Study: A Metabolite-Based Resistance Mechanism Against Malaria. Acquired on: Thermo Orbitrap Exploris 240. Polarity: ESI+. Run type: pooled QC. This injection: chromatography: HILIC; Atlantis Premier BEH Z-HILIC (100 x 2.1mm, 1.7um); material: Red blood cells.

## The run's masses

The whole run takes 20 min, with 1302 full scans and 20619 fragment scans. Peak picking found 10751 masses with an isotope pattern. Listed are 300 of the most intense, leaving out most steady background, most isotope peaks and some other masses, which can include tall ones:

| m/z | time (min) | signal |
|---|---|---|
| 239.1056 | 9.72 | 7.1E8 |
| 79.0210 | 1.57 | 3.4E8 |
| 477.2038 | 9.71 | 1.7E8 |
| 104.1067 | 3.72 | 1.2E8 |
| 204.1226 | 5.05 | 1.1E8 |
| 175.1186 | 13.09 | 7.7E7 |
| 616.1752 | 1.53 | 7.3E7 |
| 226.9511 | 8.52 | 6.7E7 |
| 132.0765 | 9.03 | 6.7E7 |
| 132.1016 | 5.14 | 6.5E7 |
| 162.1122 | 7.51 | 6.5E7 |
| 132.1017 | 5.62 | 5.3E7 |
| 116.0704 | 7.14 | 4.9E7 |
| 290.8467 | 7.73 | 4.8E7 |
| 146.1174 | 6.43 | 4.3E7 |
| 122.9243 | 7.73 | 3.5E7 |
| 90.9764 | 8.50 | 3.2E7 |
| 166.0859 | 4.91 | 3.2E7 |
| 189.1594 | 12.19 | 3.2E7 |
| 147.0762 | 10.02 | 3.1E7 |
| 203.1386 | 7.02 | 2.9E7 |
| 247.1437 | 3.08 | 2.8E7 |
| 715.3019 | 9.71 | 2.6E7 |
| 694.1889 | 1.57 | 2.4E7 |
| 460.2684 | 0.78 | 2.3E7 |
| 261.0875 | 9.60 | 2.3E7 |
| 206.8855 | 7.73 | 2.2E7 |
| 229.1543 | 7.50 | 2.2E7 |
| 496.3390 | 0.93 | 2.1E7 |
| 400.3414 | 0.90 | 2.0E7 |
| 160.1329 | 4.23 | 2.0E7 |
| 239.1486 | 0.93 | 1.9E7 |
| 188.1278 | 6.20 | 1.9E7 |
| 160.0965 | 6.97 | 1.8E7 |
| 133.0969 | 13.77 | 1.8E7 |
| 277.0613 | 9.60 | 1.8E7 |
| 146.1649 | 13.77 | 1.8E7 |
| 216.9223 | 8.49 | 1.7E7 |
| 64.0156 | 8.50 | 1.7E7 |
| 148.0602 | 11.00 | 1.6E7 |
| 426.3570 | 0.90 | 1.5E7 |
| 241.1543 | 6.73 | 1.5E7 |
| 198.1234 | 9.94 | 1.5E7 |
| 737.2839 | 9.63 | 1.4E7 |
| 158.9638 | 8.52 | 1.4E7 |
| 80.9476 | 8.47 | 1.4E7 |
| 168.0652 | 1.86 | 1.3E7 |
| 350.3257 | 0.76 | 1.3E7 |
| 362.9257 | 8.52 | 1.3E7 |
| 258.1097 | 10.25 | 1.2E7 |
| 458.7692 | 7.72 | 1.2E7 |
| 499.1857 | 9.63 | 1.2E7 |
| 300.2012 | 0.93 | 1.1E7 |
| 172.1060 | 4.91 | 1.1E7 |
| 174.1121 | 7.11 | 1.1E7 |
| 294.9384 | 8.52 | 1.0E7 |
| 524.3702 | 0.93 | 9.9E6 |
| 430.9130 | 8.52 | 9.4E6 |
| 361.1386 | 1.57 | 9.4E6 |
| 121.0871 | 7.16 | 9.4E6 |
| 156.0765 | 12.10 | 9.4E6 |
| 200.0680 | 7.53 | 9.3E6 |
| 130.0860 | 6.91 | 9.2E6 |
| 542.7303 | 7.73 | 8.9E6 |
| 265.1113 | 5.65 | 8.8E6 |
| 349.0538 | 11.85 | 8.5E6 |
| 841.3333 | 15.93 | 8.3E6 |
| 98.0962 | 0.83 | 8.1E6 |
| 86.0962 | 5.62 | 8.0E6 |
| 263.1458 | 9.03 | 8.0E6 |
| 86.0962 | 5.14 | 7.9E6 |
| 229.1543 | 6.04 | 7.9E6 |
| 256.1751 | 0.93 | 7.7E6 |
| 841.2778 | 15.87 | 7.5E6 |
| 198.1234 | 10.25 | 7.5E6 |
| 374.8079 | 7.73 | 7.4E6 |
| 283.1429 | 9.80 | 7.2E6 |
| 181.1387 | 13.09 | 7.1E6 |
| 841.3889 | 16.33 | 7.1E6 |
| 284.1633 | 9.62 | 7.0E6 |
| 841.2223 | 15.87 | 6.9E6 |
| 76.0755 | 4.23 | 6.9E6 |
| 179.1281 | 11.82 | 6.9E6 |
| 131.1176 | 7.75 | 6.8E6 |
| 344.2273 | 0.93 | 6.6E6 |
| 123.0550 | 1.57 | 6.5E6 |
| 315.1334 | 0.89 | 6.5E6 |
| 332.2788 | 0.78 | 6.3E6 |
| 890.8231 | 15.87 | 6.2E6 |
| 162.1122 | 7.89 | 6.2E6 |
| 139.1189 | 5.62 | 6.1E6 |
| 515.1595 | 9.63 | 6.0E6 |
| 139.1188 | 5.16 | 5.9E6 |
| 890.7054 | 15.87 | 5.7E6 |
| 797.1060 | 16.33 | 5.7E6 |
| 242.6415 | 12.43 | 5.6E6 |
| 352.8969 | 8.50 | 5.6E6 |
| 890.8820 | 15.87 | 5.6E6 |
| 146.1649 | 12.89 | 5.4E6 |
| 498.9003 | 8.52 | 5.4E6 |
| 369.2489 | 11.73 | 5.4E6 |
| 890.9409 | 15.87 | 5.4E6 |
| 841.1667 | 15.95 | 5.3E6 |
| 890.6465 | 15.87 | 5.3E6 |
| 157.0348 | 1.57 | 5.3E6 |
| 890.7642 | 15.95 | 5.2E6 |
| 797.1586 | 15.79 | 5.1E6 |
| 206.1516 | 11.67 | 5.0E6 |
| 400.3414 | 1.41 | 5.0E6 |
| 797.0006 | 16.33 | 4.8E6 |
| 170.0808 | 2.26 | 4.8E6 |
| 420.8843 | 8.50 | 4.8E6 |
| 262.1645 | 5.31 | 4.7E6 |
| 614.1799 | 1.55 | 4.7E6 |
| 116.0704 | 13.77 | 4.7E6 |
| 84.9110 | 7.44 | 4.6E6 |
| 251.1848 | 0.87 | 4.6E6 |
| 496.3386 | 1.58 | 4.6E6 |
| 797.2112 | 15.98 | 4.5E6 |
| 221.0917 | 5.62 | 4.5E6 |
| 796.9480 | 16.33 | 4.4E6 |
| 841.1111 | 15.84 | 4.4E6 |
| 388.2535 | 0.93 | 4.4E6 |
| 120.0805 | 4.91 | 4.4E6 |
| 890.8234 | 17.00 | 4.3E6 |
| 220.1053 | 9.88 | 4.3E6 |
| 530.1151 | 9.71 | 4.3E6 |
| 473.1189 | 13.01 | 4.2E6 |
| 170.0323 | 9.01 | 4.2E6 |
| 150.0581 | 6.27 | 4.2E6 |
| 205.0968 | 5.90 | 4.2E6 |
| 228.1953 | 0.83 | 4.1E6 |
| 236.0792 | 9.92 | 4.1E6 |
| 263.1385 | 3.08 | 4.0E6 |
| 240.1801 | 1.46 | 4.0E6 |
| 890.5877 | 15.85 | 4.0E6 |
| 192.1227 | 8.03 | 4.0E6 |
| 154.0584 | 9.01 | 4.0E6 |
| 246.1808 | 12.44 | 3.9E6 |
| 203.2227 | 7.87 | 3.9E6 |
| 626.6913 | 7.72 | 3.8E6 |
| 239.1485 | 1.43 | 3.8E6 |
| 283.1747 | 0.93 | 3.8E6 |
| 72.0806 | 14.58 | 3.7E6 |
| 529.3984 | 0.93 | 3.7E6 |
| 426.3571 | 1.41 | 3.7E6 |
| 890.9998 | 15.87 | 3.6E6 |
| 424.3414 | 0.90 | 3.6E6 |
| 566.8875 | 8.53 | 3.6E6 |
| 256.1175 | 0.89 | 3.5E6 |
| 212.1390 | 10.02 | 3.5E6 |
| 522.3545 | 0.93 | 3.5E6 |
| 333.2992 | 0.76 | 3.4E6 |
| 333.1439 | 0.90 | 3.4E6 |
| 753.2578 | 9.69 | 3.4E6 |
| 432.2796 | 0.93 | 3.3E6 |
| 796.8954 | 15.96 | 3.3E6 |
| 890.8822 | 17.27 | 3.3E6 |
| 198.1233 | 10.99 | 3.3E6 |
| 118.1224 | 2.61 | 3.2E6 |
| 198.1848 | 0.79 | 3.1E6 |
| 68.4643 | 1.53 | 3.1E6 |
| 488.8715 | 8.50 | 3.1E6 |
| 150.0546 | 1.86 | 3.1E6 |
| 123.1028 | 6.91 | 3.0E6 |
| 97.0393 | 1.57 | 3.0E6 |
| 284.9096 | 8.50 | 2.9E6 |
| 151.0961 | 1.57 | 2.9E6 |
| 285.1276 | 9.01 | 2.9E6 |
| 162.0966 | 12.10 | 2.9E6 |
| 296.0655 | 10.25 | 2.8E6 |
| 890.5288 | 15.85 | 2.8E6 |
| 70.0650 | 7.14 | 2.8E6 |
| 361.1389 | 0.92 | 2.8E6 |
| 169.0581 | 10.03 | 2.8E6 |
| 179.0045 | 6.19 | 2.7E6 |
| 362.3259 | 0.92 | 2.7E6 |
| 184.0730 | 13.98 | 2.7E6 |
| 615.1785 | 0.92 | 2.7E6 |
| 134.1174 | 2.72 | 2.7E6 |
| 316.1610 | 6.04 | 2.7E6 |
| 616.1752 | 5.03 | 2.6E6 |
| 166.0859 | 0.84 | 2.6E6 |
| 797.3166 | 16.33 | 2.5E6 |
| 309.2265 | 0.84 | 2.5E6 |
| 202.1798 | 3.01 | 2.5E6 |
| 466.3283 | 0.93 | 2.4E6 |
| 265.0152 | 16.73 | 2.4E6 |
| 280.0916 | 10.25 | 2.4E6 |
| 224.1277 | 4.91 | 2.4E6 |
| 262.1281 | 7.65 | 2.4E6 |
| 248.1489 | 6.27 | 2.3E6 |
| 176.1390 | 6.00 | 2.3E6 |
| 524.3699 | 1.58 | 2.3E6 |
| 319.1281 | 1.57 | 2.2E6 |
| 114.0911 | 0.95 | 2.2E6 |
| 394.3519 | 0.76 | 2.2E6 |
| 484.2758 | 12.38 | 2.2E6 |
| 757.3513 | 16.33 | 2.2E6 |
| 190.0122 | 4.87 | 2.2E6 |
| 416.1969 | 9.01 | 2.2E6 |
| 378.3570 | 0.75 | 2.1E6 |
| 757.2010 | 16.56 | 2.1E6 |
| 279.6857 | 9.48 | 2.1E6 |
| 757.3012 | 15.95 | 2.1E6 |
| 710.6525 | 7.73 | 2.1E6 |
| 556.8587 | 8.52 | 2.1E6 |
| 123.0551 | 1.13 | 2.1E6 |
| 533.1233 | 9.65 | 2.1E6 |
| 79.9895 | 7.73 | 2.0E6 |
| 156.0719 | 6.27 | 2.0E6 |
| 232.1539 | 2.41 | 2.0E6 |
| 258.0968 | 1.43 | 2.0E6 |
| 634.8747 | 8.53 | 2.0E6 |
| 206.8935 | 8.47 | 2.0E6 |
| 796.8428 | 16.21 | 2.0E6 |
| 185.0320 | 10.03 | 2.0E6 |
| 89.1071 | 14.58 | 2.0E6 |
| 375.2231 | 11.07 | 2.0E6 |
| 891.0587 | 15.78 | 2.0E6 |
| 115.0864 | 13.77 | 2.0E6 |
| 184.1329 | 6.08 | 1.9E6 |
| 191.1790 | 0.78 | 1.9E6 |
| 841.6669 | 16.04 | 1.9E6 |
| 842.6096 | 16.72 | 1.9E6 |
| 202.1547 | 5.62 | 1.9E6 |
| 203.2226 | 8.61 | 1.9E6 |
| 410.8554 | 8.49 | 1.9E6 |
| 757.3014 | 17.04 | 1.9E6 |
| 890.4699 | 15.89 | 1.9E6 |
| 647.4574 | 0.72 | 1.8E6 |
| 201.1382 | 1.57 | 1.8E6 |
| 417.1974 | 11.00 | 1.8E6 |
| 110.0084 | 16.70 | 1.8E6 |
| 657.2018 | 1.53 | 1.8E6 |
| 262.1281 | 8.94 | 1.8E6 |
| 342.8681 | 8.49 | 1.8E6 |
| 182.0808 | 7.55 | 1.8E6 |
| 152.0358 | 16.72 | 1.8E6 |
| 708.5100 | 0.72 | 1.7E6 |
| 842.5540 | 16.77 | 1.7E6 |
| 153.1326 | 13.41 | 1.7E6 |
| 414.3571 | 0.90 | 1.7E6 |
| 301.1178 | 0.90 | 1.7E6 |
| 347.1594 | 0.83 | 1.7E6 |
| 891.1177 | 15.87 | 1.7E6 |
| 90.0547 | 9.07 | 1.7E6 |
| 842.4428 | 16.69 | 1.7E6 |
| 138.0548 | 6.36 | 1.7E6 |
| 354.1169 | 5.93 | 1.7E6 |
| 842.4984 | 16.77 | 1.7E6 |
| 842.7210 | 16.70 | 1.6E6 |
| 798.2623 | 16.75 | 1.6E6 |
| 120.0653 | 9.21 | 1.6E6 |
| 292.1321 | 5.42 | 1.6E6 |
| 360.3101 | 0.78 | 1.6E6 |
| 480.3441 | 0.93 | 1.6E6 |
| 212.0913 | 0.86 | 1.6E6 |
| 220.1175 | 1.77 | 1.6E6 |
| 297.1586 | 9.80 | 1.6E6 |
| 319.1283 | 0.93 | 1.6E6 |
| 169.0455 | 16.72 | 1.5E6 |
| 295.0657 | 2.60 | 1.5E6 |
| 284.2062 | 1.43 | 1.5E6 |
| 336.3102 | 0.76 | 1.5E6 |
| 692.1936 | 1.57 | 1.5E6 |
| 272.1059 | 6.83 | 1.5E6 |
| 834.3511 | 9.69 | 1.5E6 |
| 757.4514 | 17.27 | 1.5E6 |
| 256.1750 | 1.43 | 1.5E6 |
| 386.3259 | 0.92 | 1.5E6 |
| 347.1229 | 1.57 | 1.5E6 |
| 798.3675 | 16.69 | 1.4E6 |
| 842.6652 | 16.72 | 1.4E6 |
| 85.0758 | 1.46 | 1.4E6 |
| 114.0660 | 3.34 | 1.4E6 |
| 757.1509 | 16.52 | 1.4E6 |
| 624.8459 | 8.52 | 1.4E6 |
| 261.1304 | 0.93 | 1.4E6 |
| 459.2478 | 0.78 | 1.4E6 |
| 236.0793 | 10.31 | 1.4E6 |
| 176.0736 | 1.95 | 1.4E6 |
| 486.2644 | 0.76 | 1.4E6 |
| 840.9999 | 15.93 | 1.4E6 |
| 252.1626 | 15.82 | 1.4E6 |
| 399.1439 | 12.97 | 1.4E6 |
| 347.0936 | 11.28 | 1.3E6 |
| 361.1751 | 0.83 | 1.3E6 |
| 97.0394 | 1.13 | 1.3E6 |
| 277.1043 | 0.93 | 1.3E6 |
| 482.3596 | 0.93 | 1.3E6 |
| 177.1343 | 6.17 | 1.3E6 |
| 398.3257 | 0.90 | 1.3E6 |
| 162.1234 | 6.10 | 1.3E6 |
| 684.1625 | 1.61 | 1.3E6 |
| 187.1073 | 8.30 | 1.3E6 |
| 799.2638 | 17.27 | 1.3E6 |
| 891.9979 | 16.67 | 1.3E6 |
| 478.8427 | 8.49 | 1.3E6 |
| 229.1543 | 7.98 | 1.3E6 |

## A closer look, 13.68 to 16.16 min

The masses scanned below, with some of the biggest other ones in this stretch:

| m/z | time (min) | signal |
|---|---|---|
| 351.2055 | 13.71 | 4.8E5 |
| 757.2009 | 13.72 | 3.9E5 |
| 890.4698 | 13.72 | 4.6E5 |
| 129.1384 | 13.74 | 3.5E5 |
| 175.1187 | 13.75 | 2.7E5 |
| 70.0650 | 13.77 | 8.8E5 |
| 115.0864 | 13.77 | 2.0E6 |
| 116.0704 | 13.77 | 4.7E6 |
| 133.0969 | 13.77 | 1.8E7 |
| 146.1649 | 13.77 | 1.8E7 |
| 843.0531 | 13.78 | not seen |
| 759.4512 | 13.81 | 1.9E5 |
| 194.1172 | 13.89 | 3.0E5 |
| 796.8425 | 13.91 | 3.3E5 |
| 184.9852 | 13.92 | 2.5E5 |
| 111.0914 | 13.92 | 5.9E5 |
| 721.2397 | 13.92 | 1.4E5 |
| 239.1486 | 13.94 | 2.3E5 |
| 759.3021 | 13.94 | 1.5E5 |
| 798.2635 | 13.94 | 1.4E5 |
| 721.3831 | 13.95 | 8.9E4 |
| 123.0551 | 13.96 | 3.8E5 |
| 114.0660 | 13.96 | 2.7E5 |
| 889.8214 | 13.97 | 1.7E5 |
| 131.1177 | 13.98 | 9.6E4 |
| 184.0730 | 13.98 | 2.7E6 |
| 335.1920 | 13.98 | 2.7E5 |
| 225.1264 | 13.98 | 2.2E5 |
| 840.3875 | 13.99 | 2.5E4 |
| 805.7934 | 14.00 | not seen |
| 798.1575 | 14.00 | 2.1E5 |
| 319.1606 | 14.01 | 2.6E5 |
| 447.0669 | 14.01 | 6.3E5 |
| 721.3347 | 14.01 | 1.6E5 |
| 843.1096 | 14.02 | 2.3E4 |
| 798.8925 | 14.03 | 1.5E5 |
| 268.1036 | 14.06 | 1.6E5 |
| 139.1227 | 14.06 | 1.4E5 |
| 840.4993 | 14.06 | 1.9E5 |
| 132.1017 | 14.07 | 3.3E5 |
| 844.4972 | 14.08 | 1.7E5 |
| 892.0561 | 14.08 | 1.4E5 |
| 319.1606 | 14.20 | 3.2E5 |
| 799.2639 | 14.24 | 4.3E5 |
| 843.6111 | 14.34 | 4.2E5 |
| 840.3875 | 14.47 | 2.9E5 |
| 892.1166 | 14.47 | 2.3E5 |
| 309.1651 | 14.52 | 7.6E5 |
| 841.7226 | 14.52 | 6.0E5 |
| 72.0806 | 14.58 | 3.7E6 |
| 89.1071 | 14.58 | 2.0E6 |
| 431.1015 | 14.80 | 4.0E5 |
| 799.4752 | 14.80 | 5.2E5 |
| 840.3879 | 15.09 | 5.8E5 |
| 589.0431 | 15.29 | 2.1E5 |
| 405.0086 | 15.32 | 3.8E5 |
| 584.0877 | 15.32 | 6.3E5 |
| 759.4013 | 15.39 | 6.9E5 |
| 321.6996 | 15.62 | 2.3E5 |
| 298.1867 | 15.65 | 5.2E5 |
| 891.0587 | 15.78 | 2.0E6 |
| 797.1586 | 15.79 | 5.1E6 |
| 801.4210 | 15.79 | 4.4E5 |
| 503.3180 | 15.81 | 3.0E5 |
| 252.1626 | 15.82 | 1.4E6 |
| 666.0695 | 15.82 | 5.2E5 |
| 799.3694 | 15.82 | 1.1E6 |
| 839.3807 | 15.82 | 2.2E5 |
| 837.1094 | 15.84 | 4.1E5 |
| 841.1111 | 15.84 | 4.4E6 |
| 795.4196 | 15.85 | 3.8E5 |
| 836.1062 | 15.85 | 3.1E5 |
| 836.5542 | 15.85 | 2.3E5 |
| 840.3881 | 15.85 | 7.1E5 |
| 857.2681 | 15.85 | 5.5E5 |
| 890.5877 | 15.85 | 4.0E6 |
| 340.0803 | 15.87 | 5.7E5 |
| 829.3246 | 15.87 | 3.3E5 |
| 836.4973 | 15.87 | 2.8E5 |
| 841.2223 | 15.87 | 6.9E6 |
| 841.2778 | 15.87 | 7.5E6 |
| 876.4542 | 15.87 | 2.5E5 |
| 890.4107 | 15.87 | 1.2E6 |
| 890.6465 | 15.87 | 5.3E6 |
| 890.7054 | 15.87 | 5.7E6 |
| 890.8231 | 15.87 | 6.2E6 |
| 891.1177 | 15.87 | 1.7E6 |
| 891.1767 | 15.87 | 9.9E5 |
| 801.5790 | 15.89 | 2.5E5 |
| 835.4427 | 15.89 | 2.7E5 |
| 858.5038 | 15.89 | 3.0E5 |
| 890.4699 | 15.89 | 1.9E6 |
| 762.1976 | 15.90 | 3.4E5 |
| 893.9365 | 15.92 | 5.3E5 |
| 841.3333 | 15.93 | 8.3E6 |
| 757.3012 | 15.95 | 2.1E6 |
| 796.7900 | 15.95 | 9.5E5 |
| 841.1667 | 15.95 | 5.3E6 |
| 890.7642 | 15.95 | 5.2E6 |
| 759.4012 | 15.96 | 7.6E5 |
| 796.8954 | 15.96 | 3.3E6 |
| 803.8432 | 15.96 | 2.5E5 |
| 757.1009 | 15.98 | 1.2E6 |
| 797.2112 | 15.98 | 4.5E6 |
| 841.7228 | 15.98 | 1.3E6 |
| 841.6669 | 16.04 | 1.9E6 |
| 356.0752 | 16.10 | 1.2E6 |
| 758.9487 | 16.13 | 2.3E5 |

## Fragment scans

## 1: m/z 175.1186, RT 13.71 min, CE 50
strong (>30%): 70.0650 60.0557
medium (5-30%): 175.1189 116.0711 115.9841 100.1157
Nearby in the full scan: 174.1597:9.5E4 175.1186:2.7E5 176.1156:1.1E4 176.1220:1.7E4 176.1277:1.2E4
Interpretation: Tentatively Arginine, NC(N)=NCCCC(N)C(=O)O or a related isomer (C6H14N4O2, [M+H]+).
Peak assignments:
- 70.0650: C4H8N+ loss of C2H7N3O2
- 116.0711: C5H10NO2+ loss of CH5N3
- 175.1189: precursor
Chance of each structure for C6H14N4O2 [M+H]+:
- Arginine, NC(N)=NCCCC(N)C(=O)O, p=43%
- none of these, p=57%

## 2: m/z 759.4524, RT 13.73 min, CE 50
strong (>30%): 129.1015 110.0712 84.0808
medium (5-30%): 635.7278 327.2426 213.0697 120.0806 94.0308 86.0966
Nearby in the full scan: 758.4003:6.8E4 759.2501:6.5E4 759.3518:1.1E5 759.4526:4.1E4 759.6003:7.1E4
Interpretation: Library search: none. No confident formula. By mass alone: 120.0806 C8H10N+, 110.0712 C5H8N3+, 86.0966 C5H12N+, 84.0808 C5H10N+. Possible markers: 120.0806 (phenylalanine immonium), 110.0712 (histidine immonium), 86.0966 (leucine or isoleucine immonium). The spectrum may be mixed.

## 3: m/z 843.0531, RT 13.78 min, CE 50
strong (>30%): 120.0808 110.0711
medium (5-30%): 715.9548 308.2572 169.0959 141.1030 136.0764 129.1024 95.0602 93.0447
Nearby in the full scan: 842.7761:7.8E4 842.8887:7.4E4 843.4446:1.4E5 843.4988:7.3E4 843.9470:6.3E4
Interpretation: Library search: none. No confident formula. By mass alone: 129.1024 C6H13N2O+, 120.0808 C8H10N+, 110.0711 C5H8N3+, 95.0602 C5H7N2+, 93.0447 C5H5N2+. Possible markers: 120.0808 (phenylalanine immonium), 110.0711 (histidine immonium).

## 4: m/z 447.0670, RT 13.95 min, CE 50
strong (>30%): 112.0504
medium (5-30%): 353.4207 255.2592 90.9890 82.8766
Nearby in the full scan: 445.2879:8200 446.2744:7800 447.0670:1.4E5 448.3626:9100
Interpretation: [M+H]+ of C11H20N4O11P2; best candidate, uncertain: Cdp-ethanolamine, NCCOP(=O)(O)OP(=O)(O)OCC1OC(n2ccc(N)nc2=O)C(O)C1O.
Peak assignments:
- 112.0504: C4H6N3O+
Chance of each structure for C11H20N4O11P2 [M+H]+:
- Cdp-ethanolamine, NCCOP(=O)(O)OP(=O)(O)OCC1OC(n2ccc(N)nc2=O)C(O)C1O, p=56%
- none of these, p=44%

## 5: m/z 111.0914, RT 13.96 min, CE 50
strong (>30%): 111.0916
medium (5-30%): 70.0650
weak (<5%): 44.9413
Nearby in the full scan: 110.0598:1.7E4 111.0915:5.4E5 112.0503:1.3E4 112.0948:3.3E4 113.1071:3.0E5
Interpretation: Ion formula C6H11N2+; adduct and structure open. This scan alone may not settle the call.
Peak assignments:
- 70.0650: C4H8N+ loss of C2H3N
- 111.0916: precursor

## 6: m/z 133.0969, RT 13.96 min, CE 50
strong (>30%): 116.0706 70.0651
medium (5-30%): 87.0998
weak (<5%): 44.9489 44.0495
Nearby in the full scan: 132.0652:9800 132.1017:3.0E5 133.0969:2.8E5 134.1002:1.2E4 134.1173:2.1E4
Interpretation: [M+H]+ of C5H12N2O2, probably Ornithine, NCCCC(N)C(=O)O.
Peak assignments:
- 70.0651: C4H8N+ loss of CH5NO2
- 116.0706: C5H10NO2+ loss of NH3
Chance of each structure for C5H12N2O2 [M+H]+:
- Ornithine, NCCCC(N)C(=O)O, p=82%
- none of these, p=18%

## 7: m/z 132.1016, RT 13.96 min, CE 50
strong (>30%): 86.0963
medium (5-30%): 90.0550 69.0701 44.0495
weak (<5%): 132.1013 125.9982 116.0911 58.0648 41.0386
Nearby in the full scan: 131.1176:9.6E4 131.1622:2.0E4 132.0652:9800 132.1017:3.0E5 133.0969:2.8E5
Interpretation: [M+H]+ of C6H13NO2; probably Leucine, CC(C)CC(N)C(=O)O or a near isomer.
Peak assignments:
- 44.0495: C2H6N+ loss of C4H8O2
- 69.0701: C5H9+ loss of CH5NO2
- 86.0963: C5H12N+ loss of CH2O2
- 90.0550: C3H8NO2+ loss of C3H6
- 132.1013: precursor

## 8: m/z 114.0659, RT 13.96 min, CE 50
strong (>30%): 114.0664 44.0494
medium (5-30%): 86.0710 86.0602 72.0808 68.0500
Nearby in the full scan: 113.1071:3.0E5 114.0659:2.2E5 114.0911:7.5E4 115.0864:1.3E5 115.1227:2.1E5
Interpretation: [M+H]+ of C4H7N3O, probably Creatinine, CN1CC(=O)NC1=N.
Peak assignments:
- 44.0494: C2H6N+ loss of C2H2N2O
- 86.0710: C3H8N3+ loss of CO
- 114.0664: precursor
Chance of each structure for C4H7N3O [M+H]+:
- Creatinine, CN1CC(=O)NC1=N, p=87%
- none of these, p=13%

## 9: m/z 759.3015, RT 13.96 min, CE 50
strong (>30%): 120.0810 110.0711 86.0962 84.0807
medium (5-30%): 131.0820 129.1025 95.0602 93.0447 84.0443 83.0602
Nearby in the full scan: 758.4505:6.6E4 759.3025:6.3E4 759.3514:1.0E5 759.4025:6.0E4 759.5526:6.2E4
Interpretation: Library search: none. Tentative formulas, best first: C43H43N4O9+ 0.08. By mass alone: 129.1025 C6H13N2O+, 120.0810 C8H10N+, 110.0711 C5H8N3+, 95.0602 C5H7N2+, 93.0447 C5H5N2+, 86.0962 C5H12N+, 84.0807 C5H10N+, 84.0443 C4H6NO+, 83.0602 C4H7N2+. Possible markers: 120.0810 (phenylalanine immonium), 110.0711 (histidine immonium), 86.0962 (leucine or isoleucine immonium). The spectrum may be mixed.

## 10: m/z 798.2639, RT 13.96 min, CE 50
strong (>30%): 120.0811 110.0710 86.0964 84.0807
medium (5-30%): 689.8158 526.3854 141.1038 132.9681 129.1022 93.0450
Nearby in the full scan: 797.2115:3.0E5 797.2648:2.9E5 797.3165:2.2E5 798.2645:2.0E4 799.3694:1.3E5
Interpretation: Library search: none. No confident formula. By mass alone: 129.1022 C6H13N2O+, 120.0811 C8H10N+, 110.0710 C5H8N3+, 93.0450 C5H5N2+, 86.0964 C5H12N+, 84.0807 C5H10N+. Possible markers: 120.0811 (phenylalanine immonium), 110.0710 (histidine immonium), 86.0964 (leucine or isoleucine immonium). The spectrum may be mixed.

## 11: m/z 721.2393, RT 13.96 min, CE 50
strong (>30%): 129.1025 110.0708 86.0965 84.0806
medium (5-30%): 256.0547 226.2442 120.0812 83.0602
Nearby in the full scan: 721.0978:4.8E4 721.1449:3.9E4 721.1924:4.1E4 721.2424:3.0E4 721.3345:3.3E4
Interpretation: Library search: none. No confident formula. By mass alone: 129.1025 C6H13N2O+, 110.0708 C5H8N3+, 86.0965 C5H12N+, 84.0806 C5H10N+, 83.0602 C4H7N2+. Possible markers: 110.0708 (histidine immonium), 86.0965 (leucine or isoleucine immonium), 84.0806 (lysine or pipecolate immonium). The spectrum may be mixed.

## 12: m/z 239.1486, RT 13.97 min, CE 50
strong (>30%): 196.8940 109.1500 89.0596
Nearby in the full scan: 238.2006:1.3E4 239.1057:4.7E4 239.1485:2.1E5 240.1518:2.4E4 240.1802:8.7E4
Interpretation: Tentative composition C10H23O6+.

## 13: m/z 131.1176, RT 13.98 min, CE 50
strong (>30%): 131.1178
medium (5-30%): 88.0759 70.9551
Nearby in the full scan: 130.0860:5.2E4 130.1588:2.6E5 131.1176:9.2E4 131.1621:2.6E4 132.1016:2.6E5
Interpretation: Ion C6H15N2O+, likely [M+H]+ of C6H14N2O; structure open. This scan alone may not settle the call.
Peak assignments:
- 88.0759: C4H10NO+ loss of C2H5N
- 131.1178: precursor

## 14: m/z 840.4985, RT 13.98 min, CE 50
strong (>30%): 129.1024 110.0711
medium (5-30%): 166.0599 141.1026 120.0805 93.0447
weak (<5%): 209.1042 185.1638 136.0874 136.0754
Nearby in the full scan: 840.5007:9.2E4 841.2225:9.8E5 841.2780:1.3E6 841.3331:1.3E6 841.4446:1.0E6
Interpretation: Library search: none. No confident formula. By mass alone: 129.1024 C6H13N2O+, 120.0805 C8H10N+, 110.0711 C5H8N3+, 93.0447 C5H5N2+. Possible markers: 120.0805 (phenylalanine immonium), 110.0711 (histidine immonium). The spectrum may be mixed.

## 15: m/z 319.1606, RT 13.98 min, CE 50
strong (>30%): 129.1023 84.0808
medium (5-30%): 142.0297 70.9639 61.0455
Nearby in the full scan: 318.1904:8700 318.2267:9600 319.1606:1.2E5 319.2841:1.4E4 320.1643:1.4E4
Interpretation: Ion C12H23N4O6+, likely [M+H]+ of C12H22N4O6; structure open. This scan alone may not settle the call.
Peak assignments:
- 84.0808: C5H10N+
- 129.1023: C6H13N2O+ loss of C6H10N2O5
Chance of each structure for C12H22N4O6 [M+H]+:
- aspartylglycyllysine, NCCCCC(NC(=O)CNC(=O)C(N)CC(=O)O)C(=O)O, p=43%
- none of these, p=57%

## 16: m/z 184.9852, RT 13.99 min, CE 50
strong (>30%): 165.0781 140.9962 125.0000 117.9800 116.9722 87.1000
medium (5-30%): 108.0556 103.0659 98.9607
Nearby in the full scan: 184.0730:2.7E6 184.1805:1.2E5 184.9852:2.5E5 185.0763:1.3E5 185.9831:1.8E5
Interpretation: Likely inorganic or metal-containing ion. This scan alone may not settle the call.

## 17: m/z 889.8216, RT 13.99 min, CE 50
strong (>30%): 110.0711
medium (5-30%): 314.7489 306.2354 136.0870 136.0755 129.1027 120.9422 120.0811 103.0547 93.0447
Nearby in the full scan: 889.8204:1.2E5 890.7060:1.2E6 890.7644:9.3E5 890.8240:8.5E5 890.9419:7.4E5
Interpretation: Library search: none. No confident formula. By mass alone: 136.0870 C7H10N3+, 136.0755 C8H10NO+, 120.0811 C8H10N+, 110.0711 C5H8N3+, 93.0447 C5H5N2+. Possible markers: 120.0811 (phenylalanine immonium), 110.0711 (histidine immonium). The spectrum may be mixed.

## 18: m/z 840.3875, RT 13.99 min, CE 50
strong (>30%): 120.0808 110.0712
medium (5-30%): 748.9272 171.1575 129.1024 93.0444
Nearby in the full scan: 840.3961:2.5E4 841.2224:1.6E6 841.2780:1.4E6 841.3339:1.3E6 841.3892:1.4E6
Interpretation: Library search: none. No confident formula. By mass alone: 129.1024 C6H13N2O+, 120.0808 C8H10N+, 110.0712 C5H8N3+, 93.0444 C5H5N2+. Possible markers: 120.0808 (phenylalanine immonium), 110.0712 (histidine immonium).

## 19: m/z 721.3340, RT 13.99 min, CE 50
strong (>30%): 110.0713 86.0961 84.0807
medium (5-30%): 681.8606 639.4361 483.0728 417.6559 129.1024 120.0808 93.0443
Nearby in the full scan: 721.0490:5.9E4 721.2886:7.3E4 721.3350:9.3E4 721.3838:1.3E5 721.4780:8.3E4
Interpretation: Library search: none. Tentative formulas, best first: C27H53N4O18+ 0.71. Assuming C27H53N4O18+: assigned product ions: 129.1024 C6H13N2O+, 120.0808 C8H10N+, 110.0713 C5H8N3+, 93.0443 C5H5N2+, 86.0961 C5H12N+, 84.0807 C5H10N+. The spectrum may be mixed.

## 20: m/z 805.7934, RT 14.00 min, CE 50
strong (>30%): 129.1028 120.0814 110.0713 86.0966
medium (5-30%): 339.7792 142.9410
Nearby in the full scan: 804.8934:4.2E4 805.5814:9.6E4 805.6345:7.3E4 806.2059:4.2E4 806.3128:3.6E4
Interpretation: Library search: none. No confident formula. By mass alone: 110.0713 C5H8N3+, 86.0966 C5H12N+. Possible markers: 110.0713 (histidine immonium), 86.0966 (leucine or isoleucine immonium).

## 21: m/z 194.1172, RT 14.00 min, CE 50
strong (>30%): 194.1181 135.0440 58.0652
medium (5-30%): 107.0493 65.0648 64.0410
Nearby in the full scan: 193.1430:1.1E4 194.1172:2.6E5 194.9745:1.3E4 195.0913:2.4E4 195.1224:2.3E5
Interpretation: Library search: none. No confident formula. Mass differences fit C3H9N to 135.0440. By mass alone: 107.0493 C7H7O+, 58.0652 C3H8N+.

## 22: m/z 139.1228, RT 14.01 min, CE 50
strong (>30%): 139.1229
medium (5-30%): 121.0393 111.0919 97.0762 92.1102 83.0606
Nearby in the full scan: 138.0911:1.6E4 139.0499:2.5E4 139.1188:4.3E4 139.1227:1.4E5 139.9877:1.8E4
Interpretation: Ion formula C8H15N2+; adduct and structure open.
Peak assignments:
- 83.0606: C4H7N2+ loss of C4H8
- 97.0762: C5H9N2+ loss of C3H6
- 111.0919: C6H11N2+ loss of C2H4
- 139.1229: precursor

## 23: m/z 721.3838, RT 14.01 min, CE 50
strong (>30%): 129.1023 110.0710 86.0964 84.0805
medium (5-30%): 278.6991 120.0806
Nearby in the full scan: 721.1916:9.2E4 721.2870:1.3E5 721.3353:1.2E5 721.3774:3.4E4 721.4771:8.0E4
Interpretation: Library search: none. No confident formula. By mass alone: 129.1023 C6H13N2O+, 120.0806 C8H10N+, 110.0710 C5H8N3+, 86.0964 C5H12N+, 84.0805 C5H10N+. Possible markers: 120.0806 (phenylalanine immonium), 110.0710 (histidine immonium), 86.0964 (leucine or isoleucine immonium). The spectrum may be mixed.

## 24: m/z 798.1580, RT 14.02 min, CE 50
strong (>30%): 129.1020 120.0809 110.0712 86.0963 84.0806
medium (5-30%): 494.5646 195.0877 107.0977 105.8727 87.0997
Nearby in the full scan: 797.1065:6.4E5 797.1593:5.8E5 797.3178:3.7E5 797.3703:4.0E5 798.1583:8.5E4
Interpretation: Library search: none. No confident formula. By mass alone: 129.1020 C6H13N2O+, 120.0809 C8H10N+, 110.0712 C5H8N3+, 86.0963 C5H12N+, 84.0806 C5H10N+. Possible markers: 120.0809 (phenylalanine immonium), 110.0712 (histidine immonium), 86.0963 (leucine or isoleucine immonium). The spectrum may be mixed.

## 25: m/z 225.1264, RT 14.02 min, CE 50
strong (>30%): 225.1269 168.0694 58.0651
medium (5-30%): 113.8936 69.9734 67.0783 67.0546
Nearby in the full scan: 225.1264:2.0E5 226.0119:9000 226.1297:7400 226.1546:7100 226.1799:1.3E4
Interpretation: Tentative composition C8H21N2O3S+.
Peak assignments:
- 58.0651: C3H8N+ loss of C5H13NO3S
- 67.0546: C5H7+
- 168.0694: C5H14NO3S+ loss of C3H7N
- 225.1269: precursor

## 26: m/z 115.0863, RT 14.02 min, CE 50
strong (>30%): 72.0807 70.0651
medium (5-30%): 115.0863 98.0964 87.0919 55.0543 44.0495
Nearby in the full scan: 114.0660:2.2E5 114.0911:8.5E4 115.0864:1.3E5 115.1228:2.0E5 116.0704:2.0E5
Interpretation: Elutes with scan 6, and the two masses fit one molecule, C5H12N2O2, as [M+H]+ there and [M+H-H2O]+ here. That would make the ion C5H11N2O+.
Peak assignments:
- 44.0495: C2H6N+ loss of C3H5NO
- 55.0543: C4H7+ loss of CH4N2O
- 70.0651: C4H8N+ loss of CH3NO
- 72.0807: C4H10N+ loss of HNCO
- 87.0919: C4H11N2+ loss of CO
- 115.0863: precursor

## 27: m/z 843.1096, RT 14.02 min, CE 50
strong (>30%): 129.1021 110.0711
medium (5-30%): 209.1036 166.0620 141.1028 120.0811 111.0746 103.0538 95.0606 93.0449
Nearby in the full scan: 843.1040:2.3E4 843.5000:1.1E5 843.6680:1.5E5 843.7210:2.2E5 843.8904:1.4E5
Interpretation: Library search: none. No confident formula. By mass alone: 129.1021 C6H13N2O+, 120.0811 C8H10N+, 110.0711 C5H8N3+, 103.0538 C8H7+, 95.0606 C5H7N2+, 93.0449 C5H5N2+. Possible markers: 120.0811 (phenylalanine immonium), 110.0711 (histidine immonium). The spectrum may be mixed.

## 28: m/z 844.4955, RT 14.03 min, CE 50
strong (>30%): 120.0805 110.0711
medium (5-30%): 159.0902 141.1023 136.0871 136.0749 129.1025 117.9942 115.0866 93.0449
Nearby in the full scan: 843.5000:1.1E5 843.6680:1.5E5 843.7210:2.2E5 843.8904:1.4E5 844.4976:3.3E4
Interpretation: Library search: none. No confident formula. By mass alone: 141.1023 C7H13N2O+, 136.0871 C7H10N3+, 129.1025 C6H13N2O+, 120.0805 C8H10N+, 115.0866 C5H11N2O+, 110.0711 C5H8N3+, 93.0449 C5H5N2+. Possible markers: 120.0805 (phenylalanine immonium), 110.0711 (histidine immonium). The spectrum may be mixed.

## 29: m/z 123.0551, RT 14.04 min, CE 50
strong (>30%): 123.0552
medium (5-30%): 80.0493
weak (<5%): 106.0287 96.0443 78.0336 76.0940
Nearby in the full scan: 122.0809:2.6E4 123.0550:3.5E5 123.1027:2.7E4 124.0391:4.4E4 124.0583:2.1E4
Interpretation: [M+H]+ of C6H6N2O, probably Nicotinamide, NC(=O)c1cccnc1.
Peak assignments:
- 78.0336: C5H4N+ loss of CH3NO
- 80.0493: C5H6N+ loss of HNCO
- 96.0443: C5H6NO+ loss of HCN
- 106.0287: C6H4NO+ loss of NH3
- 123.0552: precursor
Chance of each structure for C6H6N2O [M+H]+:
- Nicotinamide, NC(=O)c1cccnc1, p=70%
- none of these, p=30%

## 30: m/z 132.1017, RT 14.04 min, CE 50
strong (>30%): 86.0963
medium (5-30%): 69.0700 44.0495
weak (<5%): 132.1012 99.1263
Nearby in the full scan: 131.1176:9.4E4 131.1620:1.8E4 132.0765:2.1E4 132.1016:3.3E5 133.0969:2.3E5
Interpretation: [M+H]+ of C6H13NO2; probably Leucine, CC(C)CC(N)C(=O)O or a near isomer.
Peak assignments:
- 44.0495: C2H6N+ loss of C4H8O2
- 69.0700: C5H9+ loss of CH5NO2
- 86.0963: C5H12N+ loss of CH2O2
- 132.1012: precursor

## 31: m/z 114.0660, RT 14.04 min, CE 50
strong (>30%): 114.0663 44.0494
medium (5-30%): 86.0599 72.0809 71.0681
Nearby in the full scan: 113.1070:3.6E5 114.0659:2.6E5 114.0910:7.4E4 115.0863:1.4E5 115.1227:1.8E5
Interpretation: [M+H]+ of C4H7N3O, probably Creatinine, CN1CC(=O)NC1=N. Likely class: Carboxylic acids and derivatives.
Peak assignments:
- 44.0494: C2H6N+ loss of C2H2N2O
- 114.0663: precursor
Chance of each structure for C4H7N3O [M+H]+:
- Creatinine, CN1CC(=O)NC1=N, p=86%
- none of these, p=14%

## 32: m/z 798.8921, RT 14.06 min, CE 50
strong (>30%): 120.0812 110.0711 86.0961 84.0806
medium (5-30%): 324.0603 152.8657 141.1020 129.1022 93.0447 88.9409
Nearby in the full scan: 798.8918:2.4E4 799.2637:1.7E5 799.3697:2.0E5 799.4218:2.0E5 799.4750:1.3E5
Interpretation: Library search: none. No confident formula. By mass alone: 141.1020 C7H13N2O+, 129.1022 C6H13N2O+, 110.0711 C5H8N3+, 93.0447 C5H5N2+, 86.0961 C5H12N+, 84.0806 C5H10N+. Possible markers: 110.0711 (histidine immonium), 86.0961 (leucine or isoleucine immonium), 84.0806 (lysine or pipecolate immonium). The spectrum may be mixed.

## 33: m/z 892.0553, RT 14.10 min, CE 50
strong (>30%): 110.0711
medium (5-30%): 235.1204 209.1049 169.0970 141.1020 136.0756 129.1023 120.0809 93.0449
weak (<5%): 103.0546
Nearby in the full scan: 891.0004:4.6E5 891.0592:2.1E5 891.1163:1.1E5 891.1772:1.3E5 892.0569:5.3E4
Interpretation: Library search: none. No confident formula. By mass alone: 169.0970 C8H13N2O2+, 141.1020 C7H13N2O+, 136.0756 C8H10NO+, 129.1023 C6H13N2O+, 120.0809 C8H10N+, 110.0711 C5H8N3+, 93.0449 C5H5N2+. Possible markers: 120.0809 (phenylalanine immonium), 110.0711 (histidine immonium). The spectrum may be mixed.

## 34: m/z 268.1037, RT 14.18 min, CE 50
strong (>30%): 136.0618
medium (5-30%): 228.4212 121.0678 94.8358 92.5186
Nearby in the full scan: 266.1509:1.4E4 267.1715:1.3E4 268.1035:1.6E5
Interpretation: Tentatively Adenosine, Nc1ncnc2c1ncn2C1OC(CO)C(O)C1O or a related isomer (C10H13N5O4, [M+H]+).
Peak assignments:
- 136.0618: C5H6N5+ loss of C5H8O4
Chance of each structure for C10H13N5O4 [M+H]+:
- Adenosine, Nc1ncnc2c1ncn2C1OC(CO)C(O)C1O, p=34%
- none of these, p=66%

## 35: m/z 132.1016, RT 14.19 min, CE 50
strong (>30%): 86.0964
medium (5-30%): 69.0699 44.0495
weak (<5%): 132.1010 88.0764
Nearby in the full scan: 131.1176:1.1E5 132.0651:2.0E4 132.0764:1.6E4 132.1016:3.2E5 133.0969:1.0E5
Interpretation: [M+H]+ of C6H13NO2; probably Leucine, CC(C)CC(N)C(=O)O or a near isomer.
Peak assignments:
- 44.0495: C2H6N+ loss of C4H8O2
- 69.0699: C5H9+ loss of CH5NO2
- 86.0964: C5H12N+ loss of CH2O2
- 88.0764: C4H10NO+ loss of C2H4O
- 132.1010: precursor

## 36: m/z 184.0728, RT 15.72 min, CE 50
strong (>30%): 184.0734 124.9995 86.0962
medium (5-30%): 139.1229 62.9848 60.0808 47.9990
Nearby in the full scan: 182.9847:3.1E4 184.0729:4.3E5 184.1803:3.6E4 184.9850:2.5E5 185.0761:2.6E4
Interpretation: Phosphocholine, C[N+](C)(C)CCOP(=O)([O-])O; C5H15NO4P, [M]+. No standard was run.
Peak assignments:
- 60.0808: C3H10N+ protonated trimethylamine
- 86.0962: C5H12N+ loss of H3PO4
- 124.9995: C2H6O4P+ loss of C3H9N
- 184.0734: precursor
Chance of each structure for C5H14NO4P [M]+:
- Phosphocholine, C[N+](C)(C)CCOP(=O)([O-])O, p=94%
- none of these, p=6%

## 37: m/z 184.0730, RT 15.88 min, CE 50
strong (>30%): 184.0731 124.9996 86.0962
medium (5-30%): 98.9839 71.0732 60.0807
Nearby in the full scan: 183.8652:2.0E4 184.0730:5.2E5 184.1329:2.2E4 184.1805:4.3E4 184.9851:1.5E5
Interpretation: Ion formula C5H15NO4P+; adduct and structure open.
Peak assignments:
- 60.0807: C3H10N+ loss of C2H5O4P
- 86.0962: C5H12N+ loss of H3PO4
- 98.9839: H4O4P+ loss of C5H11N
- 124.9996: C2H6O4P+ loss of C3H9N
- 184.0731: precursor

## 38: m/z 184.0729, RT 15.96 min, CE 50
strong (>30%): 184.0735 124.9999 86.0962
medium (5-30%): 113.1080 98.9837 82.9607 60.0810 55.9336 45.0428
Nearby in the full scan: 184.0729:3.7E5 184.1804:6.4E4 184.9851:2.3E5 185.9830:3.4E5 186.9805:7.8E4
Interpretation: Phosphocholine, C[N+](C)(C)CCOP(=O)([O-])O; C5H15NO4P, [M]+. No standard was run.
Peak assignments:
- 60.0810: C3H10N+ protonated trimethylamine
- 86.0962: C5H12N+ loss of H3PO4
- 98.9837: H4O4P+ loss of C5H11N
- 124.9999: C2H6O4P+ loss of C3H9N
- 184.0735: precursor
Chance of each structure for C5H14NO4P [M]+:
- Phosphocholine, C[N+](C)(C)CCOP(=O)([O-])O, p=95%
- none of these, p=5%

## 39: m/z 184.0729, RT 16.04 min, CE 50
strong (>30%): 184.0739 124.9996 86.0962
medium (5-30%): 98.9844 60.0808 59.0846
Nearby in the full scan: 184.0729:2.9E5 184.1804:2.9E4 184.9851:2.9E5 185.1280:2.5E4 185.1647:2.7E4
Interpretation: Phosphocholine, C[N+](C)(C)CCOP(=O)([O-])O; C5H15NO4P, [M]+. No standard was run.
Peak assignments:
- 59.0846: C4H11+ loss of CH4NO4P
- 60.0808: C3H10N+ protonated trimethylamine
- 86.0962: C5H12N+ loss of H3PO4
- 98.9844: H4O4P+ loss of C5H11N
- 124.9996: C2H6O4P+ loss of C3H9N
- 184.0739: precursor
Chance of each structure for C5H14NO4P [M]+:
- Phosphocholine, C[N+](C)(C)CCOP(=O)([O-])O, p=96%
- none of these, p=4%

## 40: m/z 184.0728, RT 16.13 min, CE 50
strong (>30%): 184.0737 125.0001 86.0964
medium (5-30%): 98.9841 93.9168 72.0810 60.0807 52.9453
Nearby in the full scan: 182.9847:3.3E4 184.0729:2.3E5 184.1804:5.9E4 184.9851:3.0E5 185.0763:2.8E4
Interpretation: Phosphocholine, C[N+](C)(C)CCOP(=O)([O-])O; C5H15NO4P, [M]+. No standard was run.
Peak assignments:
- 60.0807: C3H10N+ protonated trimethylamine
- 72.0810: C4H10N+ loss of CH5O4P
- 86.0964: C5H12N+ loss of H3PO4
- 98.9841: H4O4P+ loss of C5H11N
- 125.0001: C2H6O4P+ loss of C3H9N
- 184.0737: precursor
Chance of each structure for C5H14NO4P [M]+:
- Phosphocholine, C[N+](C)(C)CCOP(=O)([O-])O, p=95%
- none of these, p=5%

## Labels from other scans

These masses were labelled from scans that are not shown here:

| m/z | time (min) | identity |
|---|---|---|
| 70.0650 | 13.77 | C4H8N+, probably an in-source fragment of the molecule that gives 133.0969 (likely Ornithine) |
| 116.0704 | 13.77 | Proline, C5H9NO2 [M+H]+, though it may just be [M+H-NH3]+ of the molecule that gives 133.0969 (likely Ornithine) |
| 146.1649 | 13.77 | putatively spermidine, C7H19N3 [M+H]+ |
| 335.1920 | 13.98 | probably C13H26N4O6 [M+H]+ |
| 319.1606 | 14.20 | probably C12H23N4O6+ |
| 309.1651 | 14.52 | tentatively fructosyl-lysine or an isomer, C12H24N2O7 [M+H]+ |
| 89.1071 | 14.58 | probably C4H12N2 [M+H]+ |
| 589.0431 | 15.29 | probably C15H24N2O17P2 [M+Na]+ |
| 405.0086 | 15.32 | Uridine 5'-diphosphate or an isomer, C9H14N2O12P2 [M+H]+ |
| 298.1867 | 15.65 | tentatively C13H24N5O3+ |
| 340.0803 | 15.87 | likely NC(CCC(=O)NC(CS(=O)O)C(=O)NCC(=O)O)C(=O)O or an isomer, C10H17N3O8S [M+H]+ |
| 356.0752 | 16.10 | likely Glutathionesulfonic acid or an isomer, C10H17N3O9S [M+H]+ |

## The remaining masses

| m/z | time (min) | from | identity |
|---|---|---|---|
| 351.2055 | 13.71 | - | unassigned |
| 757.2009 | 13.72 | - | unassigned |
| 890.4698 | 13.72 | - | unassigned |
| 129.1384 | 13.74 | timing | probably [M+H-NH3]+ of the molecule that gives 146.1649 (putatively spermidine) |
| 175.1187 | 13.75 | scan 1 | tentatively Arginine or an isomer, C6H14N4O2 [M+H]+ |
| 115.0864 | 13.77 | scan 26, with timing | probably [M+H-H2O]+ of the molecule that gives 133.0969 (likely Ornithine) |
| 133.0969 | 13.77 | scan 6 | likely Ornithine, C5H12N2O2 [M+H]+ |
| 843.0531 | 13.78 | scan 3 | unassigned |
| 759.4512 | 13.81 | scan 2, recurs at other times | unassigned (perhaps background, or a peak's tail) |
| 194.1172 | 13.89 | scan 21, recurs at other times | unassigned (perhaps background, or a peak's tail) |
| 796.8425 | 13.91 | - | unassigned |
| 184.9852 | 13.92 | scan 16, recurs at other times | probably an inorganic or metal-containing ion (perhaps background, or a peak's tail) |
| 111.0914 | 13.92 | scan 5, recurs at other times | probably C6H11N2+ (perhaps background, or a peak's tail) |
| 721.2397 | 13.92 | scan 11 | unassigned |
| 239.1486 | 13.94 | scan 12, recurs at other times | tentatively C10H23O6+ (perhaps background, or a peak's tail) |
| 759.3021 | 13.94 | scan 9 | unassigned |
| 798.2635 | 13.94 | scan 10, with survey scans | probably an isotope peak of 796.2629 |
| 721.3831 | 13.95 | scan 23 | unassigned |
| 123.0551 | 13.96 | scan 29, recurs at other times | likely Nicotinamide, C6H6N2O [M+H]+ (perhaps background, or a peak's tail) |
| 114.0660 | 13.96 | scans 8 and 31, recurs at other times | likely Creatinine, C4H7N3O [M+H]+ (perhaps background, or a peak's tail) |
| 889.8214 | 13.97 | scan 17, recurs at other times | unassigned (perhaps background, or a peak's tail) |
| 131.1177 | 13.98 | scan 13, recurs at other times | probably C6H14N2O [M+H]+ (perhaps background, or a peak's tail) |
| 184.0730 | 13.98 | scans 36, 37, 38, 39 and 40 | Phosphocholine, C5H15NO4P [M]+ |
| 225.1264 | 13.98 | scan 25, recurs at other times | tentatively C8H21N2O3S+ (perhaps background, or a peak's tail) |
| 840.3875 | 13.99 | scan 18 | unassigned |
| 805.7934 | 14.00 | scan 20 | unassigned |
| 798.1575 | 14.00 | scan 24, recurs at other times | unassigned (perhaps background, or a peak's tail) |
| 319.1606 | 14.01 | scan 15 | probably C12H22N4O6 [M+H]+ |
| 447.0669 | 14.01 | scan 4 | tentatively Cdp-ethanolamine, C11H20N4O11P2 [M+H]+ |
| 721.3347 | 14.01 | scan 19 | unassigned |
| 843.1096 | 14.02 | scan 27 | unassigned |
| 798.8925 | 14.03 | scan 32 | unassigned |
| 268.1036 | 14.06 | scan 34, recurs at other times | tentatively Adenosine or an isomer, C10H13N5O4 [M+H]+ (perhaps background, or a peak's tail) |
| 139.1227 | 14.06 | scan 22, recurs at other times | C8H15N2+ (perhaps background, or a peak's tail) |
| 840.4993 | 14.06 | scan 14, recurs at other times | unassigned (perhaps background, or a peak's tail) |
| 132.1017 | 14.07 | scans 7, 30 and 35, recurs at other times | likely Leucine or an isomer, C6H13NO2 [M+H]+ (perhaps background, or a peak's tail) |
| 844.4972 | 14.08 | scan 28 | unassigned |
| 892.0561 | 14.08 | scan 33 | unassigned |
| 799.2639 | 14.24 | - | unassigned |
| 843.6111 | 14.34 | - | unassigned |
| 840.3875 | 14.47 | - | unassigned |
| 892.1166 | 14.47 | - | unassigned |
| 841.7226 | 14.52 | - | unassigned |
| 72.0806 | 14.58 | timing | probably [M+H-NH3]+ of the molecule that gives 89.1071 (C4H12N2) |
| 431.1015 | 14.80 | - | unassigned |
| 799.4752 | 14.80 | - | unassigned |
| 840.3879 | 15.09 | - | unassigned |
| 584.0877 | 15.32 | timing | probably [M+NH4]+ of the molecule that gives 589.0431 (C15H24N2O17P2) |
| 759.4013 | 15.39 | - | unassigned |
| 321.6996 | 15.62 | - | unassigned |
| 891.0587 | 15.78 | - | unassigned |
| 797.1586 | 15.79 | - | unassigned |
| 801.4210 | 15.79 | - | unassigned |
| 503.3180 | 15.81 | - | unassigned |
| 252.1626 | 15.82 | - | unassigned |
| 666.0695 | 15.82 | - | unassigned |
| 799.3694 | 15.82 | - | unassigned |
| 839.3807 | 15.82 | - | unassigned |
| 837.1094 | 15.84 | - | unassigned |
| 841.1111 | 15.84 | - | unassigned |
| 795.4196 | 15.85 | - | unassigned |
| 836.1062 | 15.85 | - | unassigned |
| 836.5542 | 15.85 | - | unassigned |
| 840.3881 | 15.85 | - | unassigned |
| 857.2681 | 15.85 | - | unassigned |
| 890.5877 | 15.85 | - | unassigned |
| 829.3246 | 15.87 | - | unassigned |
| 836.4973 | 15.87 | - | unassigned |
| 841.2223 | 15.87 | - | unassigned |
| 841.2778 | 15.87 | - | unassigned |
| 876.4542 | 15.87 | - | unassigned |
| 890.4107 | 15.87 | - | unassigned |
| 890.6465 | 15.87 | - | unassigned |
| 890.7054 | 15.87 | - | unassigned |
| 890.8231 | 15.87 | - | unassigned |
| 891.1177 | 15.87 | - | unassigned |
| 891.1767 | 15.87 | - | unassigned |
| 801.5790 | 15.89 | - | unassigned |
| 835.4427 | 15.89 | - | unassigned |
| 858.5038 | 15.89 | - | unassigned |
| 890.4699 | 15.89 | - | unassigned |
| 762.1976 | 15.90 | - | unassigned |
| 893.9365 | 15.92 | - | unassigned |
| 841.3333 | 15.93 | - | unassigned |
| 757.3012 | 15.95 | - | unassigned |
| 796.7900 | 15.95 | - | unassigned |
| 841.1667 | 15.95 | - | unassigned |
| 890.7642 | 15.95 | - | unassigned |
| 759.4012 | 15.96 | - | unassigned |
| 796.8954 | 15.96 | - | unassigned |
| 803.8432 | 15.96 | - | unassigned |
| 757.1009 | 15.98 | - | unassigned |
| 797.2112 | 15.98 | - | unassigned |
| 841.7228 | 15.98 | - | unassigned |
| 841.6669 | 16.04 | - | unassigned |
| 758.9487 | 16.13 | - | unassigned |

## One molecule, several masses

- At 13.77 min, 3 masses probably come from one molecule, likely Ornithine (C5H12N2O2): 133.0969 [M+H]+, 115.0864 [M+H-H2O]+ and 70.0650 fragment.
- At 13.77 min, 2 masses probably come from one molecule, putatively spermidine (C7H19N3): 146.1649 [M+H]+ and 129.1384 [M+H-NH3]+.
- At 14.58 min, 2 masses probably come from one molecule, C4H12N2: 89.1071 [M+H]+ and 72.0806 [M+H-NH3]+.
- At 15.29 min, 2 masses probably come from one molecule, C15H24N2O17P2: 589.0431 [M+Na]+ and 584.0877 [M+NH4]+.